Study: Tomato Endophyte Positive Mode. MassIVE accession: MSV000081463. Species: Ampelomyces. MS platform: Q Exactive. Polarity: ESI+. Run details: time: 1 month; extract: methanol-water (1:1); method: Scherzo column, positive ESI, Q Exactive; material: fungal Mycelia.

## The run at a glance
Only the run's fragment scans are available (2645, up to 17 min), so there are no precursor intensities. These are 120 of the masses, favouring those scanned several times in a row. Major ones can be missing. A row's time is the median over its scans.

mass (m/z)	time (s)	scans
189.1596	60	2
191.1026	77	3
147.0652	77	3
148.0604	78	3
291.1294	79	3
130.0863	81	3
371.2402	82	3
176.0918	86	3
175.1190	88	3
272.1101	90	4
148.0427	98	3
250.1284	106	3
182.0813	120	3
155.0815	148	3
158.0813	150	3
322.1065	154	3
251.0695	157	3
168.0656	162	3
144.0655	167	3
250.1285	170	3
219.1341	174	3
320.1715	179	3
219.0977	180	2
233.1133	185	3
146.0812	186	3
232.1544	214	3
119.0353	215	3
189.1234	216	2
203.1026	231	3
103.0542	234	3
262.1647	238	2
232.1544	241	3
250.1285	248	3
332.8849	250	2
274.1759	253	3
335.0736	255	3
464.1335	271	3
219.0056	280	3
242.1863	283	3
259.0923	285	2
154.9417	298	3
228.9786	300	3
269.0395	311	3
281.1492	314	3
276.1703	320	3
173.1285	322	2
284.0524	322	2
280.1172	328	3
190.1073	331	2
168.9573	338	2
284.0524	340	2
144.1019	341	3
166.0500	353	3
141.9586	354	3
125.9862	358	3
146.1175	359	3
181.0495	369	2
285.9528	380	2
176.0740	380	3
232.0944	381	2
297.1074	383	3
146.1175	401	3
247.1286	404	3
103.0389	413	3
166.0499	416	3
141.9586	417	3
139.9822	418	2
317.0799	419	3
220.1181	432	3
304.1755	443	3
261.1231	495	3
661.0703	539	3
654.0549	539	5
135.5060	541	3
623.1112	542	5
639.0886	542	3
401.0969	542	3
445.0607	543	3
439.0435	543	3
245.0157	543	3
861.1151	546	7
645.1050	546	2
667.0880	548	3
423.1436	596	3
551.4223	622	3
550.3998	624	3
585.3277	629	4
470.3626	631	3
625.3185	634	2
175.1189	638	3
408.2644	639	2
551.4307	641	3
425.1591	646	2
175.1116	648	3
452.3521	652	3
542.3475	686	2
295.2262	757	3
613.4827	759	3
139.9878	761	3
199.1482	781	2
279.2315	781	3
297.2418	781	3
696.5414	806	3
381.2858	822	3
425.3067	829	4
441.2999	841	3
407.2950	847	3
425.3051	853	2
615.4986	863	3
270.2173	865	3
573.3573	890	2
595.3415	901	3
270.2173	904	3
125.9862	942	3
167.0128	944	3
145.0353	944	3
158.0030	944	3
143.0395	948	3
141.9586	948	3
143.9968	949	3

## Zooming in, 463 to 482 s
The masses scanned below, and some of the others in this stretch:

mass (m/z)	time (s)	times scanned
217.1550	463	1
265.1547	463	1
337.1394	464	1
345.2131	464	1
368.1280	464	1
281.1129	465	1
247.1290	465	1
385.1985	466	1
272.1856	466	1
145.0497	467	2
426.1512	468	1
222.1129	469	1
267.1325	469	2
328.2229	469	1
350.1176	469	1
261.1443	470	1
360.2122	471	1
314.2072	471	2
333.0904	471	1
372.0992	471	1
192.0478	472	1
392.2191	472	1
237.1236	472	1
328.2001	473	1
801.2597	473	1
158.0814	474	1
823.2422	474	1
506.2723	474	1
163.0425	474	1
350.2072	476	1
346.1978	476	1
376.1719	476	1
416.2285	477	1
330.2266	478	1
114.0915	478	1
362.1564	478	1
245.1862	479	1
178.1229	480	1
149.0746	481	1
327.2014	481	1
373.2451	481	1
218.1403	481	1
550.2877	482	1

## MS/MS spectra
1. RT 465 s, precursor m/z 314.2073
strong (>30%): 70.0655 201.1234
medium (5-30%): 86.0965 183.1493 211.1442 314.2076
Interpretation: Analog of diprotin A (CCC(C)C(N)C(=O)N1CCCC1C(=O)NC(C(=O)O)C(C)CC); mass difference -28.0313, -C2H4. Likely C15H27N3O4, observed as [M+H]+.
Peaks: 70.0655 = C4H8N+; 86.0965 = C5H12N+; 183.1493 = C10H19N2O+; 201.1234 = C9H17N2O3+; 211.1442 = C11H19N2O2+; 314.2076 = precursor

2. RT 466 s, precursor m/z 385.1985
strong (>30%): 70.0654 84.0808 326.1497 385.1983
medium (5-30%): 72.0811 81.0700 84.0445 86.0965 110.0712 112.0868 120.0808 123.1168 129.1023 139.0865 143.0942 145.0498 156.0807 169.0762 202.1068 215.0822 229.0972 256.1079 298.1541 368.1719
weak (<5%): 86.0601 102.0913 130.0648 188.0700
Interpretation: Mass differences fit NH3 to 368.1719. Fragments with one fitting formula: 156.0807 C11H10N+, 139.0865 C7H11N2O+, 130.0648 C9H8N+, 129.1023 C6H13N2O+, 123.1168 C9H15+, 120.0808 C8H10N+, 112.0868 C5H10N3+, 110.0712 C5H8N3+, 102.0913 C5H12NO+, 86.0965 C5H12N+, 86.0601 C4H8NO+, 84.0808 C5H10N+, 84.0445 C4H6NO+, 81.0700 C6H9+, 72.0811 C4H10N+, 70.0654 C4H8N+. Often a marker: 110.0712 (histidine immonium), 86.0965 (leucine or isoleucine immonium), 84.0808 (lysine or pipecolate immonium); isomers are possible. Formula candidates: C19H25N6O3+ 0.47.

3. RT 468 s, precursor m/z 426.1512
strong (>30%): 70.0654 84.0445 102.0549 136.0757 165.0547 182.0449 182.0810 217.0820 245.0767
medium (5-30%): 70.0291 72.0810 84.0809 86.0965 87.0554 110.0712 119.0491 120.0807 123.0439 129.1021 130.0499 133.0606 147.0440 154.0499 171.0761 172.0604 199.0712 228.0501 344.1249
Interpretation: Tentatively Asp-Glu-Tyr, NC(CC(=O)O)C(=O)NC(CCC(=O)O)C(=O)NC(Cc1ccc(O)cc1)C(=O)O or a related isomer (C18H23N3O9, [M+H]+). Class: Polypeptides.
Peaks: 70.0291 = C3H4NO+; 70.0654 = C4H8N+; 72.0810 = C4H10N+; 84.0445 = C4H6NO+; 84.0809 = C5H10N+; 86.0965 = C5H12N+; 87.0554 = C3H7N2O+; 102.0549 = C4H8NO2+; 110.0712 = C5H8N3+; 119.0491 = C8H7O+; 120.0807 = C8H10N+; 123.0439 = C7H7O2+; 129.1021 = C6H13N2O+; 130.0499 = C5H8NO3+; 133.0606 = C4H9N2O3+; 136.0757 = C8H10NO+; 147.0440 = C9H7O2+; 154.0499 = C7H8NO3+; 165.0547 = C9H9O3+; 171.0761 = C7H11N2O3+; 172.0604 = C7H10NO4+; 182.0449 = C8H8NO4+; 182.0810 = C9H12NO3+; 199.0712 = C8H11N2O4+; 217.0820 = C8H13N2O5+; 228.0501 = C9H10NO6+; 245.0767 = C9H13N2O6+; 344.1249 = C17H18N3O5+

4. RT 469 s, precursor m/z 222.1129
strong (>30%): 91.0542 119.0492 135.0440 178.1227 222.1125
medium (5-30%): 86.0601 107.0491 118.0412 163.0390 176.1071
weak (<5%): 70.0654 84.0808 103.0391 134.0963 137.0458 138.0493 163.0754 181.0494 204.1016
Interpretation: Composition C12H16NO3+; not identified further.
Peaks: 86.0601 = C4H8NO+; 91.0542 = C7H7+; 103.0391 = C4H7O3+; 107.0491 = C7H7O+; 118.0412 = C8H6O+•; 119.0492 = C8H7O+; 134.0963 = C9H12N+ loss of C3H4O3; 135.0440 = C8H7O2+ loss of C4H9NO; 163.0390 = C9H7O3+ loss of C3H9N; 163.0754 = C10H11O2+ loss of C2H5NO; 176.1071 = C11H14NO+ loss of CH2O2; 178.1227 = C11H16NO+ loss of CO2; 204.1016 = C12H14NO2+ loss of H2O; 222.1125 = precursor

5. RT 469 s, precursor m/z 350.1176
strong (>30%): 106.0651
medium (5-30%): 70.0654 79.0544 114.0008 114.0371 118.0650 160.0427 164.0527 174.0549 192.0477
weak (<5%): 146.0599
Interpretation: Putatively Ampicillin (C16H19N3O4S, [M+H]+): CC1(C)SC2C(N=C(O)C(N)c3ccccc3)C(=O)N2C1C(=O)O. (Organoheterocyclic compounds > Lactams).
Peaks: 70.0654 = C4H8N+; 79.0544 = C6H7+; 106.0651 = C7H8N+; 114.0008 = C4H4NOS+; 114.0371 = C5H8NS+; 118.0650 = C8H8N+; 146.0599 = C9H8NO+; 160.0427 = C6H10NO2S+; 164.0527 = C9H10NS+; 174.0549 = C10H8NO2+; 192.0477 = C10H10NOS+

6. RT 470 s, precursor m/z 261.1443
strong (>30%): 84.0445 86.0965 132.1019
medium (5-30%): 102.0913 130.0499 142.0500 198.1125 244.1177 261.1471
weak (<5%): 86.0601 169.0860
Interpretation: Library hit: gamma-Glutamylleucine; C11H20N2O5; [M+H]+; O=C(O)C(CC(C)C)N=C(O)CCC(N)C(=O)O. Isomers are not excluded. Class: Carboxylic acids and derivatives.
Peaks: 84.0445 = C4H6NO+; 86.0601 = C4H8NO+; 86.0965 = C5H12N+; 130.0499 = C5H8NO3+; 132.1019 = C6H14NO2+; 142.0500 = C6H8NO3+; 169.0860 = C9H13O3+ loss of C2H8N2O2; 198.1125 = C10H16NO3+ loss of CH5NO2; 244.1177 = C11H18NO5+ loss of NH3; 261.1471 = precursor

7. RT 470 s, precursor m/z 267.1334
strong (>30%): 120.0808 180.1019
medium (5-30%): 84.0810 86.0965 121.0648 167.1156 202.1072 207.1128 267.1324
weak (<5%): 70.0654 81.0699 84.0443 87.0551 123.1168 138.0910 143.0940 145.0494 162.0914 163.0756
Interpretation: Level 3: related to the [M+H]+ ion of 3-hydroxypentanoyl phenylalanine, CCC(O)CC(=O)NC(Cc1ccccc1)C(=O)O, with +N -CH (+0.9952 Da). Ion C13H19N2O4+, neutral C13H18N2O4. Treat the relationship as a lead only.
Peaks: 120.0808 = C8H10N+; 121.0648 = C8H9O+; 163.0756 = C10H11O2+; 180.1019 = C10H14NO2+ loss of C3H5NO2; 207.1128 = C11H15N2O2+ loss of C2H4O2; 267.1324 = precursor

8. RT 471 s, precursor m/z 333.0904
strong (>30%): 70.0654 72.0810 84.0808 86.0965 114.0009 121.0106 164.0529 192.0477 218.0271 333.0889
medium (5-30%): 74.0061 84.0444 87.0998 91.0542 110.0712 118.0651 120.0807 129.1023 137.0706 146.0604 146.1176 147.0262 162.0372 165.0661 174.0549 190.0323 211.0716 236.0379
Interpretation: Likely formula C16H16N2O4S ([M+H]+, ion C16H17N2O4S+).
Peaks: 70.0654 = C4H8N+; 72.0810 = C4H10N+; 74.0061 = C2H4NS+; 84.0444 = C4H6NO+; 84.0808 = C5H10N+; 91.0542 = C7H7+; 114.0009 = C4H4NOS+; 118.0651 = C8H8N+; 120.0807 = C8H10N+; 121.0106 = C7H5S+; 137.0706 = C7H9N2O+; 146.0604 = C9H8NO+; 147.0262 = C9H7S+; 162.0372 = C9H8NS+; 164.0529 = C9H10NS+; 165.0661 = C8H9N2O2+; 174.0549 = C10H8NO2+; 190.0323 = C10H8NOS+; 192.0477 = C10H10NOS+; 211.0716 = C9H11N2O4+; 218.0271 = C11H8NO2S+; 236.0379 = C11H10NO3S+ loss of C5H7NO; 333.0889 = precursor
Structure candidates for C16H18N2O5S [M+H-H2O]+, most likely first: CC1(C)SC2C(NC(=O)C(O)c3ccccc3)C(=O)N2C1C(=O)O, p=11%; other, p=89%

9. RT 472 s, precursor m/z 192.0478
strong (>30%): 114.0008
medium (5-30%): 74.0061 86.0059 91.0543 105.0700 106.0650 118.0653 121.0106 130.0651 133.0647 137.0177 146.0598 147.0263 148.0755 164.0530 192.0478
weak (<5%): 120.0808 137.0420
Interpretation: Composition C10H10NOS+; not identified further.
Peaks: 74.0061 = C2H4NS+; 86.0059 = C3H4NS+; 91.0543 = C7H7+; 105.0700 = C8H9+ loss of C2HNOS; 106.0650 = C7H8N+ loss of C3H2OS; 114.0008 = C4H4NOS+ loss of C6H6; 118.0653 = C8H8N+ loss of C2H2OS; 121.0106 = C7H5S+ loss of C3H5NO; 130.0651 = C9H8N+ loss of CH2OS; 133.0647 = C9H9O+ loss of CHNS; 137.0420 = C8H9S+ loss of C2HNO; 146.0598 = C9H8NO+ loss of CH2S; 147.0263 = C9H7S+ loss of CH3NO; 148.0755 = C9H10NO+ loss of CS; 164.0530 = C9H10NS+ loss of CO; 192.0478 = precursor

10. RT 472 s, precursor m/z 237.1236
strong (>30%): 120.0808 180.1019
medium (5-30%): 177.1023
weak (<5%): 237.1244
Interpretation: Likely methyl (2S)-2-[(2-aminoacetyl)amino]-3-phenylpropanoate, COC(=O)C(Cc1ccccc1)NC(=O)CN or a close isomer (C12H16N2O3, [M+H]+). Class: Carboxylic acids and derivatives.
Peaks: 120.0808 = C8H10N+; 177.1023 = C10H13N2O+ loss of C2H4O2; 180.1019 = C10H14NO2+ loss of C2H3NO; 237.1244 = precursor

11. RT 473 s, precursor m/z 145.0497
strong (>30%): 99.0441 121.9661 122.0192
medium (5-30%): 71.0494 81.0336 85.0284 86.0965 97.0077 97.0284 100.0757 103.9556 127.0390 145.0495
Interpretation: Composition C6H9O4+; not identified further.
Peaks: 71.0494 = C4H7O+ loss of C2H2O3; 81.0336 = C5H5O+ loss of CH2O2 + H2O; 85.0284 = C4H5O2+ loss of C2H4O2; 97.0284 = C5H5O2+ loss of CH4O2; 99.0441 = C5H7O2+ loss of CH2O2; 127.0390 = C6H7O3+ loss of H2O; 145.0495 = precursor

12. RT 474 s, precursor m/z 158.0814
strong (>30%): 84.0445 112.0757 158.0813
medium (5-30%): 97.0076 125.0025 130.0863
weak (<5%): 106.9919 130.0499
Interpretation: Composition C7H12NO3+; not identified further. Class: Carboxylic acids and derivatives.
Peaks: 84.0445 = C4H6NO+ loss of C3H6O2; 112.0757 = C6H10NO+ loss of CH2O2; 130.0863 = C6H12NO2+ loss of CO; 158.0813 = precursor
Structure candidates, most likely first: 2-(ethylamino)pentanedioic acid, CCNC(CCC(=O)O)C(=O)O as [M+H-H2O]+, p=10%; 1-ethyl-5-oxopyrrolidine-2-carboxylic acid, CCN1C(=O)CCC1C(=O)O as [M+H]+, p=6%; other, p=84%

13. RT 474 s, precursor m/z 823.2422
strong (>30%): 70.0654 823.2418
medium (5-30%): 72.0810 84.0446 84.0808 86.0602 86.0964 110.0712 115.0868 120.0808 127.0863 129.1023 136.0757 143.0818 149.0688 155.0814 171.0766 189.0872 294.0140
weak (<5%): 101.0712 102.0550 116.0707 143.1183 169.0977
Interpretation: Fragments with one fitting formula: 171.0766 C7H11N2O3+, 155.0814 C7H11N2O2+, 143.0818 C6H11N2O2+, 136.0757 C8H10NO+, 129.1023 C6H13N2O+, 120.0808 C8H10N+, 115.0868 C5H11N2O+, 110.0712 C5H8N3+, 86.0964 C5H12N+, 86.0602 C4H8NO+, 84.0808 C5H10N+, 84.0446 C4H6NO+, 72.0810 C4H10N+, 70.0654 C4H8N+. Often a marker: 84.0808 (lysine or pipecolate immonium), 70.0654 (proline immonium); isomers are possible.

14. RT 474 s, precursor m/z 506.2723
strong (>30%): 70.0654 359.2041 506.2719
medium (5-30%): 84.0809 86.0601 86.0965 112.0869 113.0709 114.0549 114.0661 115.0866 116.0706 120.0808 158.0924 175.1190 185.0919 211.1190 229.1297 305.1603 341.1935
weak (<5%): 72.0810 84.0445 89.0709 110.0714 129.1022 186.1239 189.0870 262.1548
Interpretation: Likely formula C23H35N7O6 ([M+H]+, ion C23H36N7O6+). Class: Polypeptides.
Peaks: 70.0654 = C4H8N+; 72.0810 = C4H10N+; 84.0445 = C4H6NO+; 84.0809 = C5H10N+; 86.0601 = C4H8NO+; 86.0965 = C5H12N+; 89.0709 = C3H9N2O+; 110.0714 = C5H8N3+; 112.0869 = C5H10N3+; 113.0709 = C5H9N2O+; 114.0549 = C5H8NO2+; 114.0661 = C4H8N3O+; 115.0866 = C5H11N2O+; 116.0706 = C5H10NO2+; 120.0808 = C8H10N+; 129.1022 = C6H13N2O+; 158.0924 = C6H12N3O2+; 175.1190 = C6H15N4O2+; 185.0919 = C8H13N2O3+; 186.1239 = C8H16N3O2+; 189.0870 = C7H13N2O4+; 211.1190 = C9H15N4O2+; 229.1297 = C9H17N4O3+; 262.1548 = C14H20N3O2+; 305.1603 = C15H21N4O3+; 341.1935 = C14H25N6O4+; 359.2041 = C14H27N6O5+; 506.2719 = precursor
Structure candidates for C23H35N7O6 [M+H]+, most likely first: CC(=O)NC(C)C(=O)NC(C)C(=O)NC(CCCNC(=N)N)C(=O)NC(Cc1ccccc1)C(=O)O (in silico), p=22%; other, p=78%

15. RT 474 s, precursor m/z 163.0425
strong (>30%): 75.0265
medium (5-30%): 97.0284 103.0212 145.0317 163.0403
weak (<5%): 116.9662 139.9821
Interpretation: Composition C6H11O3S+; not identified further.
Peaks: 75.0265 = C3H7S+ loss of C3H4O3; 97.0284 = C5H5O2+; 103.0212 = C4H7OS+ loss of C2H4O2; 145.0317 = C6H9O2S+ loss of H2O
Structure candidates for C6H10O3S [M+H]+, most likely first: 5-methylsulfanyl-3-oxopentanoic acid, CSCCC(=O)CC(=O)O, p=43%; 1,2-dihydroxy-5-(methylthio)pent-1-en-3-one, CSCCC(=O)C(O)=CO, p=21%; other, p=36%

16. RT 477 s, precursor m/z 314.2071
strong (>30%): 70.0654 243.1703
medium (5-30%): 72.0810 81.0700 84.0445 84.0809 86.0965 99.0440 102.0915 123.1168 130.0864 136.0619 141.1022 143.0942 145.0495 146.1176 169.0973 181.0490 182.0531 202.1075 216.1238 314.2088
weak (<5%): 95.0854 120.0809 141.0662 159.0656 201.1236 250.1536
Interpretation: Likely formula C15H27N3O4 ([M+H]+, ion C15H28N3O4+).
Peaks: 70.0654 = C4H8N+; 72.0810 = C4H10N+; 81.0700 = C6H9+; 84.0445 = C4H6NO+; 84.0809 = C5H10N+; 86.0965 = C5H12N+; 99.0440 = C5H7O2+; 102.0915 = C5H12NO+; 120.0809 = C8H10N+; 123.1168 = C9H15+; 130.0864 = C6H12NO2+; 141.1022 = C7H13N2O+; 145.0495 = C6H9O4+; 146.1176 = C7H16NO2+; 169.0973 = C8H13N2O2+; 202.1075 = C9H16NO4+; 216.1238 = C10H18NO4+ loss of C5H10N2; 243.1703 = C12H23N2O3+ loss of C3H5NO; 314.2088 = precursor
Structure candidates for C15H27N3O4 [M+H]+, most likely first: CCC(C)C(NC(=O)C1CCCN1C(=O)C(C)N)C(=O)OC (in silico), p=10%; COC(=O)C(CC(C)C)NC(=O)C1CCCN1C(=O)C(C)N (in silico), p=3%; other, p=87%

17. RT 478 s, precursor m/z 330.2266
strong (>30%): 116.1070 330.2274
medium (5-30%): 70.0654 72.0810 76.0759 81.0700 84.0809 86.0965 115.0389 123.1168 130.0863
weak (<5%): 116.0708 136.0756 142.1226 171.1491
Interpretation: Likely formula C17H31NO5 ([M+H]+, ion C17H32NO5+). Class: Fatty Acyls.
Peaks: 70.0654 = C4H8N+; 72.0810 = C4H10N+; 76.0759 = C3H10NO+; 81.0700 = C6H9+; 84.0809 = C5H10N+; 86.0965 = C5H12N+; 115.0389 = C5H7O3+; 116.1070 = C6H14NO+; 123.1168 = C9H15+; 130.0863 = C6H12NO2+; 330.2274 = precursor
Structure candidates for C17H31NO5 [M+H]+, most likely first: COCCN1C(C)(C)CC(OC(=O)CCCC(=O)O)CC1(C)C (in silico), p=9%; COCCN1C(C)(C)CC(OC(=O)CCC(=O)OC)CC1(C)C (in silico), p=6%; other, p=85%

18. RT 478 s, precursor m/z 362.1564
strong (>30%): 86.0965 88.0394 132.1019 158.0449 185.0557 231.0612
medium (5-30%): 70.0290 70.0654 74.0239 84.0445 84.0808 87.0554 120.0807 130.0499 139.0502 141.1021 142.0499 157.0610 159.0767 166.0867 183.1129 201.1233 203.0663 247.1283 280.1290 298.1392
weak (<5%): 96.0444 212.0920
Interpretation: Likely formula C14H23N3O8 ([M+H]+, ion C14H24N3O8+).
Peaks: 70.0290 = C3H4NO+; 70.0654 = C4H8N+; 74.0239 = C2H4NO2+; 84.0445 = C4H6NO+; 84.0808 = C5H10N+; 86.0965 = C5H12N+; 87.0554 = C3H7N2O+; 88.0394 = C3H6NO2+; 96.0444 = C5H6NO+; 120.0807 = C8H10N+; 130.0499 = C5H8NO3+; 132.1019 = C6H14NO2+; 139.0502 = C6H7N2O2+; 141.1021 = C7H13N2O+; 142.0499 = C6H8NO3+; 157.0610 = C6H9N2O3+; 158.0449 = C6H8NO4+; 159.0767 = C6H11N2O3+; 166.0867 = C9H12NO2+; 183.1129 = C9H15N2O2+; 185.0557 = C7H9N2O4+; 201.1233 = C9H17N2O3+; 203.0663 = C7H11N2O5+; 212.0920 = C10H14NO4+; 231.0612 = C8H11N2O6+; 247.1283 = C10H19N2O5+; 280.1290 = C13H18N3O4+; 298.1392 = C13H20N3O5+ loss of CH2O2 + H2O
Structure candidates for C14H23N3O8 [M+H]+, most likely first: Asp-Asp-Ile, CCC(C)C(NC(=O)C(CC(=O)O)NC(=O)C(N)CC(=O)O)C(=O)O, p=12%; Asp-Asp-Leu, CC(C)CC(NC(=O)C(CC(=O)O)NC(=O)C(N)CC(=O)O)C(=O)O, p=11%; other, p=77%

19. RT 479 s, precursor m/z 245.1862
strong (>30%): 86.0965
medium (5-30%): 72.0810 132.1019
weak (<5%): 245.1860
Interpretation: Likely formula C12H24N2O3 ([M+H]+, ion C12H25N2O3+). Class: Carboxylic acids and derivatives.
Peaks: 72.0810 = C4H10N+; 86.0965 = C5H12N+; 132.1019 = C6H14NO2+; 245.1860 = precursor
Structure candidates for C12H24N2O3 [M+H]+, most likely first: Leucylleucine, CC(C)CC(N)C(=O)NC(CC(C)C)C(=O)O, p=14%; H-Leu-Ile-OH, CCC(C)C(NC(=O)C(N)CC(C)C)C(=O)O, p=3%; other, p=83%

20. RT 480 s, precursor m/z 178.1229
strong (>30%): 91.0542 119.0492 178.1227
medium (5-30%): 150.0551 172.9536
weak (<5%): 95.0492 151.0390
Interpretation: Composition C11H16NO+; not identified further.
Peaks: 91.0542 = C7H7+ loss of C4H9NO; 119.0492 = C8H7O+ loss of C3H9N; 178.1227 = precursor
Structure candidates for C11H16NO [M]+, most likely first: [(E)-2-(4-hydroxyphenyl)ethenyl]-trimethylazanium, C[N+](C)(C)C=Cc1ccc(O)cc1, p=12%; trimethyl(phenacyl)azanium, C[N+](C)(C)CC(=O)c1ccccc1, p=10%; trimethyl-(4-methylbenzoyl)azanium, Cc1ccc(C(=O)[N+](C)(C)C)cc1, p=6%; (2-formylphenyl)methyl-trimethylazanium, C[N+](C)(C)Cc1ccccc1C=O, p=5%; other, p=67%

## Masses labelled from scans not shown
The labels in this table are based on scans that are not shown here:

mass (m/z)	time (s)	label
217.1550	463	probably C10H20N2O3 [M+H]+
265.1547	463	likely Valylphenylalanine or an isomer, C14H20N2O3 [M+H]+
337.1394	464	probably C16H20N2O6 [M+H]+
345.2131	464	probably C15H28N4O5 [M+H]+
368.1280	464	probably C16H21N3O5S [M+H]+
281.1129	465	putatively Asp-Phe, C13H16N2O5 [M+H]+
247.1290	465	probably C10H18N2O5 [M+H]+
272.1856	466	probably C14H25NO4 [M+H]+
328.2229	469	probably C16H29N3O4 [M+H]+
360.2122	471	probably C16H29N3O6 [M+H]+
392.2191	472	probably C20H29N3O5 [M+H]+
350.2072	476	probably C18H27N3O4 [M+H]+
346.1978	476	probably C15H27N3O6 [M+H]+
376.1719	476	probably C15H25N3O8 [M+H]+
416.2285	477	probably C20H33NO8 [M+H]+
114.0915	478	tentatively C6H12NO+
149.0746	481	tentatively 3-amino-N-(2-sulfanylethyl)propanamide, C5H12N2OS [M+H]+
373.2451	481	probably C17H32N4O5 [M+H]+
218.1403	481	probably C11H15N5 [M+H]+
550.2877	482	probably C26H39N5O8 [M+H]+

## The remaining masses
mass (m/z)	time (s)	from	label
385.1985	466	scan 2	unknown
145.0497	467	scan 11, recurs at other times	C6H9O4+ (perhaps background, or a peak's tail)
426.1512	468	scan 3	tentatively Asp-Glu-Tyr or an isomer, C18H23N3O9 [M+H]+
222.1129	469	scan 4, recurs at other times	C12H16NO3+ (perhaps background, or a peak's tail)
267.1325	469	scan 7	probably C13H18N2O4 [M+H]+
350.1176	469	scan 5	putatively Ampicillin, C16H19N3O4S [M+H]+
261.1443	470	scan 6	putatively gamma-Glutamylleucine or an isomer, C11H20N2O5 [M+H]+
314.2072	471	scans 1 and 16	probably C15H27N3O4 [M+H]+
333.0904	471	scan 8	probably C16H16N2O4S [M+H]+
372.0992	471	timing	probably [M+Na]+ of the molecule that gives 350.1176 (putatively Ampicillin)
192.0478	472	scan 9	C10H10NOS+
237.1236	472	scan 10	likely methyl (2S)-2-[(2-aminoacetyl)amino]-3-phenylpropanoate or an isomer, C12H16N2O3 [M+H]+
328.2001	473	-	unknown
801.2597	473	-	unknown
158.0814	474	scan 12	C7H12NO3+
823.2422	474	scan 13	unknown
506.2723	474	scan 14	probably C23H35N7O6 [M+H]+
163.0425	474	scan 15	C6H11O3S+
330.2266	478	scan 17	probably C17H31NO5 [M+H]+
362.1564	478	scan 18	probably C14H23N3O8 [M+H]+
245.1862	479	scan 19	probably C12H24N2O3 [M+H]+
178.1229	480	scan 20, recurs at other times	C11H16NO+ (perhaps background, or a peak's tail)
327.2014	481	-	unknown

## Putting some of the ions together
- At 469 s, 2 masses probably come from one molecule, putatively Ampicillin (C16H19N3O4S): 350.1176 [M+H]+ and 372.0992 [M+Na]+.